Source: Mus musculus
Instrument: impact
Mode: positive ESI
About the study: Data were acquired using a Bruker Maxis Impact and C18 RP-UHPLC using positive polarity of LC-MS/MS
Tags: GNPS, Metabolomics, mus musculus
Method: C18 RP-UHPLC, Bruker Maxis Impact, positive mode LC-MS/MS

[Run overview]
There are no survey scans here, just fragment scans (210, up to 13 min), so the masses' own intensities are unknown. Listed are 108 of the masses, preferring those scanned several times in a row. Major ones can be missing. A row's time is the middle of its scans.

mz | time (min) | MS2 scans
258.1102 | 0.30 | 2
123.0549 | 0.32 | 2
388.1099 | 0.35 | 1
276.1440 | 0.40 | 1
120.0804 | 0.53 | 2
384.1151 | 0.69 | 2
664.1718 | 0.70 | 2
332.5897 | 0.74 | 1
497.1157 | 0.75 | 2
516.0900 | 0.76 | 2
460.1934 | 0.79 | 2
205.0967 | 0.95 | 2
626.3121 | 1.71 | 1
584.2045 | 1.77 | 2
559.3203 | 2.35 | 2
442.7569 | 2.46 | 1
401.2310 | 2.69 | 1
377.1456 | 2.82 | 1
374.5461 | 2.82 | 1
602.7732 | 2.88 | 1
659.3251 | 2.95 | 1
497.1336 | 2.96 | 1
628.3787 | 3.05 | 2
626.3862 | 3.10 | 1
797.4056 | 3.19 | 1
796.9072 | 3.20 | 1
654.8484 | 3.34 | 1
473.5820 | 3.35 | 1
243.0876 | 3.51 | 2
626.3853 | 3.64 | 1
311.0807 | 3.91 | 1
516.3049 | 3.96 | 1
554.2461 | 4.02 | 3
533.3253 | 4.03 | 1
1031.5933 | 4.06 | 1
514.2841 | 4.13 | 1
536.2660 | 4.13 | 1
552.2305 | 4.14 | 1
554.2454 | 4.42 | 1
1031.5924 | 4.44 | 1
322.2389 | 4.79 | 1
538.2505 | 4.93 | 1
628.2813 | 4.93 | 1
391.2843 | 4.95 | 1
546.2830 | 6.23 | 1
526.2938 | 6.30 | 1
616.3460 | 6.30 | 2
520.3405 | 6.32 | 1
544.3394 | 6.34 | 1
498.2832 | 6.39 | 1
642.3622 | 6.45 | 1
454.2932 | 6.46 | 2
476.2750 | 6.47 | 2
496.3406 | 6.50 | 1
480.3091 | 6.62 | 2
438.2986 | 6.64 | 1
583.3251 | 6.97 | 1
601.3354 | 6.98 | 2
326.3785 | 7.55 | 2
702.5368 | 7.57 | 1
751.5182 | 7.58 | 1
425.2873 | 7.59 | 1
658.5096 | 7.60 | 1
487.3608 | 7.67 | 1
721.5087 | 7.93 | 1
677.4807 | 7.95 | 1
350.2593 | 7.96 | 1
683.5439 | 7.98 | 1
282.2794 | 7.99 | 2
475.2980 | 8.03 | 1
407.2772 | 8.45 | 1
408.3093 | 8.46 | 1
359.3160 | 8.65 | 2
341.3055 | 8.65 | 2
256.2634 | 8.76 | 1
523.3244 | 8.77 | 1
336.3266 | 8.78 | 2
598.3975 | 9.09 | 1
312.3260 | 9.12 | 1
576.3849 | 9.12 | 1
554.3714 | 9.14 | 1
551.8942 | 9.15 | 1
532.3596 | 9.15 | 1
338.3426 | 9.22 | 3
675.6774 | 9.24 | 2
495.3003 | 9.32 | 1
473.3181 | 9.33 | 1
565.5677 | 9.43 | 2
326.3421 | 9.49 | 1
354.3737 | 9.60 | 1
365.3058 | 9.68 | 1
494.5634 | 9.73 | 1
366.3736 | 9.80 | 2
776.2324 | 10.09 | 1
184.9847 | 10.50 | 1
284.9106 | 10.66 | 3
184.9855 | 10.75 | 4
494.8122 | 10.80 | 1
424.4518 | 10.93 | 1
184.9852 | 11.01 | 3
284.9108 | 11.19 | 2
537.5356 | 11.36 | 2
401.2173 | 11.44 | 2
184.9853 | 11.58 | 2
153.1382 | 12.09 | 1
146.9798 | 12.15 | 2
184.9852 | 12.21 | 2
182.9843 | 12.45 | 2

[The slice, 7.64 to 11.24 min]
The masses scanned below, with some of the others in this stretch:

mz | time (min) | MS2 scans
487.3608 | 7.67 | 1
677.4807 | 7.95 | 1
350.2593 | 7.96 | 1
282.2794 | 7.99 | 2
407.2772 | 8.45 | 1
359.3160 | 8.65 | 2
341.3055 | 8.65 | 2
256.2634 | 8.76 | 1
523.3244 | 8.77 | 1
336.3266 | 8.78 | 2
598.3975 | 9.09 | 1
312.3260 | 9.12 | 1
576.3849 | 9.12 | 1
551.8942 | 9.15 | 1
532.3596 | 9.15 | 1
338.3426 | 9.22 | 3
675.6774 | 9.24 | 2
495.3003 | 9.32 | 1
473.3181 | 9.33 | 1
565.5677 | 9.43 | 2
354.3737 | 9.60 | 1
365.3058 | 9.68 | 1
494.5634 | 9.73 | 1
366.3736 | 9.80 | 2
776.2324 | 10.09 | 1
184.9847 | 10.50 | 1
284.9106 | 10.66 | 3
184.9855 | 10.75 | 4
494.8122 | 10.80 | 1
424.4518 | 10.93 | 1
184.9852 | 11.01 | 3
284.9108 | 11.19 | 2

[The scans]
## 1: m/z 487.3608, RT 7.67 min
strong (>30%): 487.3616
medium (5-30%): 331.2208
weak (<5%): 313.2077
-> Composition C25H52NaO7+; not identified further. This ion alone may not settle the call.

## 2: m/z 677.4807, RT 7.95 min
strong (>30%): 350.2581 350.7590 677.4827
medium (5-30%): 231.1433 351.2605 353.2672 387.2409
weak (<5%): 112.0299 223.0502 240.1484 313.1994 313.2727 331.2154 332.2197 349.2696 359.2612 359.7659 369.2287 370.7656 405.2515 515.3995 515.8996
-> Likely formula C34H70O11 ([M+Na]+, ion C34H70NaO11+). Confidence 0.84. Likely class: Organooxygen compounds. This ion alone may not settle the call.
Annotated peaks:
- m/z 677.4827 C34H70NaO11+ precursor
- m/z 353.2672 C21H37O4+

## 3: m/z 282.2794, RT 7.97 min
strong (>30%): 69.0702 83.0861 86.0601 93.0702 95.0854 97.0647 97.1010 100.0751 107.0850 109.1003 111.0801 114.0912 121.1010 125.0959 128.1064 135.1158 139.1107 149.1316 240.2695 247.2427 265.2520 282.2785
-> Tentatively the lipid FA 18:1 amide (C18H35NO, [M+H]+). Confidence 0.51.
Annotated peaks:
- m/z 282.2785 C18H36NO+ precursor
- m/z 265.2520 C18H33O+
- m/z 149.1316 C11H17+
- m/z 139.1107 C9H15O+
- m/z 135.1158 C10H15+
- m/z 128.1064 C7H14NO+
- m/z 125.0959 C8H13O+
- m/z 121.1010 C9H13+
- m/z 114.0912 C6H12NO+
- m/z 111.0801 C7H11O+
- m/z 109.1003 C8H13+
- m/z 107.0850 C8H11+
- m/z 100.0751 C5H10NO+
- m/z 97.1010 C7H13+
- m/z 97.0647 C6H9O+
- m/z 95.0854 C7H11+
- m/z 93.0702 C7H9+
- m/z 86.0601 C4H8NO+
- m/z 83.0861 C6H11+
- m/z 69.0702 C5H9+

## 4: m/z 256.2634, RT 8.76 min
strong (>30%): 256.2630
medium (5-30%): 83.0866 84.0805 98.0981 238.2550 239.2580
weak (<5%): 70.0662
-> Composition C16H34NO+; not identified further. This scan alone may not settle the call.

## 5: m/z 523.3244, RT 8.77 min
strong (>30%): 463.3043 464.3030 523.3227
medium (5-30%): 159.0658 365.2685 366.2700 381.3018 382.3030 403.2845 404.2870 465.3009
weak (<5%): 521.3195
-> [M+Na]+ of C27H48O8; a weak lead is 2,3-diacetyloxypropyl 12-acetyloxyoctadecanoate, CCCCCCC(CCCCCCCCCCC(=O)OCC(COC(C)=O)OC(C)=O)OC(C)=O or something close to it. Confidence 0.52.
Annotated peaks:
- m/z 463.3043 C27H43O6+
- m/z 403.2845 C25H39O4+
- m/z 365.2685 C22H37O4+
Ranked candidates for C27H48O8 [M+Na]+:
- 2,3-diacetyloxypropyl 12-acetyloxyoctadecanoate, CCCCCCC(CCCCCCCCCCC(=O)OCC(COC(C)=O)OC(C)=O)OC(C)=O, p=37%
- 1,3-diacetyloxypropan-2-yl 12-acetyloxyoctadecanoate, CCCCCCC(CCCCCCCCCCC(=O)OC(COC(C)=O)COC(C)=O)OC(C)=O, p=7%
- CCCCCCCC(CCCCCCCCCC(=O)OCC(COC(C)=O)OC(C)=O)OC(C)=O, p=6%
- 2,3-diacetyloxypropyl 3-acetyloxyoctadecanoate, CCCCCCCCCCCCCCCC(CC(=O)OCC(COC(C)=O)OC(C)=O)OC(C)=O, p=3%
- not listed, p=47%

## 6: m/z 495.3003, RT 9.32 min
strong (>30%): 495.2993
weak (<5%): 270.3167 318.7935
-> Best ion formula, uncertain: C33H39N2O2+. This scan alone may not settle the call.

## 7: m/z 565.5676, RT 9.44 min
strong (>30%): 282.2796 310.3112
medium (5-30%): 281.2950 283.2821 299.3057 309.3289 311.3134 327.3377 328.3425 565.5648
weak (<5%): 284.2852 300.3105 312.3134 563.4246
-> Likely N-[2-(hexadecanoylamino)ethyl]octadecanamide, CCCCCCCCCCCCCCCCCC(=O)NCCNC(=O)CCCCCCCCCCCCCCC or a close isomer (C36H72N2O2, [M+H]+). Confidence 0.73. Likely class: Fatty Acyls.
Annotated peaks:
- m/z 565.5648 C36H73N2O2+ precursor
- m/z 327.3377 C20H43N2O+
- m/z 310.3112 C20H40NO+
- m/z 299.3057 C18H39N2O+
- m/z 282.2796 C18H36NO+
- m/z 281.2950 C18H37N2+

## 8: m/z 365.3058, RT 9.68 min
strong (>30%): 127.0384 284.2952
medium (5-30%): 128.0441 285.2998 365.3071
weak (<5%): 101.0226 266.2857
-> Likely formula C23H40O3 ([M+H]+, ion C23H41O3+). Confidence 0.73.
Annotated peaks:
- m/z 365.3071 C23H41O3+ precursor
- m/z 127.0384 C6H7O3+
Ranked candidates for C23H40O3 [M+H]+:
- 4-hydroxy-6-(11-methylheptadecyl)-pyran-2-one, CCCCCCC(C)CCCCCCCCCCc1cc(O)cc(=O)o1, p=25%
- 4-hydroxy-5-methyl-6-heptadecylpyran-2-one, CCCCCCCCCCCCCCCCCc1oc(=O)cc(O)c1C, p=7%
- not listed, p=68%

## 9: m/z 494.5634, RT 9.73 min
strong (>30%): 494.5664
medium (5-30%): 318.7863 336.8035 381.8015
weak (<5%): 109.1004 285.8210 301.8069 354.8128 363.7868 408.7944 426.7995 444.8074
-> Likely inorganic or metal-containing ion. Confidence 0.80.

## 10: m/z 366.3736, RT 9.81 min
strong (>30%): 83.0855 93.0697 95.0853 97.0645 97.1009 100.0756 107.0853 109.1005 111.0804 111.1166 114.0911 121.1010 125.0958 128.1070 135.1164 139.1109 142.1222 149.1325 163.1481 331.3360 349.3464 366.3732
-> Tentatively the lipid FA 24:1 amide (C24H47NO, [M+H]+). Confidence 0.54.
Annotated peaks:
- m/z 366.3732 C24H48NO+ precursor
- m/z 349.3464 C24H45O+
- m/z 331.3360 C24H43+
- m/z 163.1481 C12H19+
- m/z 149.1325 C11H17+
- m/z 142.1222 C8H16NO+
- m/z 139.1109 C9H15O+
- m/z 135.1164 C10H15+
- m/z 128.1070 C7H14NO+
- m/z 125.0958 C8H13O+
- m/z 121.1010 C9H13+
- m/z 114.0911 C6H12NO+
- m/z 111.1166 C8H15+
- m/z 111.0804 C7H11O+
- m/z 109.1005 C8H13+
- m/z 107.0853 C8H11+
- m/z 100.0756 C5H10NO+
- m/z 97.1009 C7H13+
- m/z 97.0645 C6H9O+
- m/z 95.0853 C7H11+
- m/z 93.0697 C7H9+
- m/z 83.0855 C6H11+

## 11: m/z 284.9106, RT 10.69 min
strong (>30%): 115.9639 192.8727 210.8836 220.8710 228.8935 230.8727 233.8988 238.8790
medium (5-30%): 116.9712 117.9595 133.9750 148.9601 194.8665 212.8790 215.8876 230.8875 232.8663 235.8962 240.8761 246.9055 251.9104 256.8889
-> Likely inorganic or metal-containing ion. Confidence 0.80.

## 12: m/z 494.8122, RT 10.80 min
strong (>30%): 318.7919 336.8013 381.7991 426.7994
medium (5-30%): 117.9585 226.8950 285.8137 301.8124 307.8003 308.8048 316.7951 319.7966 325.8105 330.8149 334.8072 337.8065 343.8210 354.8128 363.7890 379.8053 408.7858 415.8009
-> Likely inorganic or metal-containing ion. Confidence 0.80.

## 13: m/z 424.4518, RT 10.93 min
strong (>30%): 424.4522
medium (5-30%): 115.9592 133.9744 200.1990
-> Best ion formula, uncertain: C28H58NO+. This scan alone may not settle the call.

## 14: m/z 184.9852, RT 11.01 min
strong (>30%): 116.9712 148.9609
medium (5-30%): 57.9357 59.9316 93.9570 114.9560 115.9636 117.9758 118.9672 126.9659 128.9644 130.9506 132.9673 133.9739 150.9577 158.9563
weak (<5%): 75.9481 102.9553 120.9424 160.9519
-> Likely inorganic or metal-containing ion. Confidence 0.80.

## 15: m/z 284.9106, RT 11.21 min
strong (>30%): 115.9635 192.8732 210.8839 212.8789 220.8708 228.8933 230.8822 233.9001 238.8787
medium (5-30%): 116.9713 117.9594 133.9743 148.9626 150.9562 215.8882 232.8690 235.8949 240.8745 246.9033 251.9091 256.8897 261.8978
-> Likely inorganic or metal-containing ion. Confidence 0.80.

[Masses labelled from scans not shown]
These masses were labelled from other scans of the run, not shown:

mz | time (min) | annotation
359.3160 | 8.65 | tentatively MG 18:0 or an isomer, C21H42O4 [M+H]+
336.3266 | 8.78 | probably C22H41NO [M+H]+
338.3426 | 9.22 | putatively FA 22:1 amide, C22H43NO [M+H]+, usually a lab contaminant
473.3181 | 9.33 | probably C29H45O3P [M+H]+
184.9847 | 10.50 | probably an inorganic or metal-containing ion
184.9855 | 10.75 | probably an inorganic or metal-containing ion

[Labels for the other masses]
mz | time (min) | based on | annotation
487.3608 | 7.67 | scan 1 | probably C25H52NaO7+
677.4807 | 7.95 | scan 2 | probably C34H70O11 [M+Na]+
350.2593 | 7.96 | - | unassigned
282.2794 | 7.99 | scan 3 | tentatively FA 18:1 amide, C18H35NO [M+H]+, usually a lab contaminant
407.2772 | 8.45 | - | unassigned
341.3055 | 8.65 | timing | probably [M+H-H2O]+ of the molecule that gives 359.3160 (tentatively MG 18:0 or an isomer)
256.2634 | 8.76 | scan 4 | probably C16H34NO+
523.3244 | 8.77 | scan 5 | tentatively 2,3-diacetyloxypropyl 12-acetyloxyoctadecanoate or an isomer, C27H48O8 [M+Na]+
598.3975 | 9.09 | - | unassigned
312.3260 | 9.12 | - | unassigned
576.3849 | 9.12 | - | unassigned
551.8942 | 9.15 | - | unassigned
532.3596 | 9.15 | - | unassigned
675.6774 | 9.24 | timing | probably [2M+H]+ of the molecule that gives 338.3426 (putatively FA 22:1 amide), usually a lab contaminant
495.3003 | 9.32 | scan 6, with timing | tentatively C33H39N2O2+, though it may just be [M+Na]+ of the molecule that gives 473.3181 (C29H45O3P)
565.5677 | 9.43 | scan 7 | likely N-[2-(hexadecanoylamino)ethyl]octadecanamide or an isomer, C36H72N2O2 [M+H]+, usually a lab contaminant
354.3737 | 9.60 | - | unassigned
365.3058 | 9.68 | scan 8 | probably C23H40O3 [M+H]+
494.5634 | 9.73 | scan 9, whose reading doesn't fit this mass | unassigned
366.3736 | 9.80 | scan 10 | tentatively FA 24:1 amide, C24H47NO [M+H]+, usually a lab contaminant
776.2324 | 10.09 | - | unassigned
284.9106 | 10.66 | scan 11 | probably an inorganic or metal-containing ion
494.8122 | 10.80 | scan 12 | probably an inorganic or metal-containing ion
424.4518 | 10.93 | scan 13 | tentatively C28H58NO+
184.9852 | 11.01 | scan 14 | probably an inorganic or metal-containing ion
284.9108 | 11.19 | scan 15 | probably an inorganic or metal-containing ion

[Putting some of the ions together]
- At 8.65 min, 2 masses probably come from one molecule, tentatively MG 18:0 or an isomer (C21H42O4): 359.3160 [M+H]+ and 341.3055 [M+H-H2O]+.
- At 9.22 min, 2 masses probably come from one molecule, putatively FA 22:1 amide (C22H43NO), usually a lab contaminant: 338.3426 [M+H]+ and 675.6774 [2M+H]+.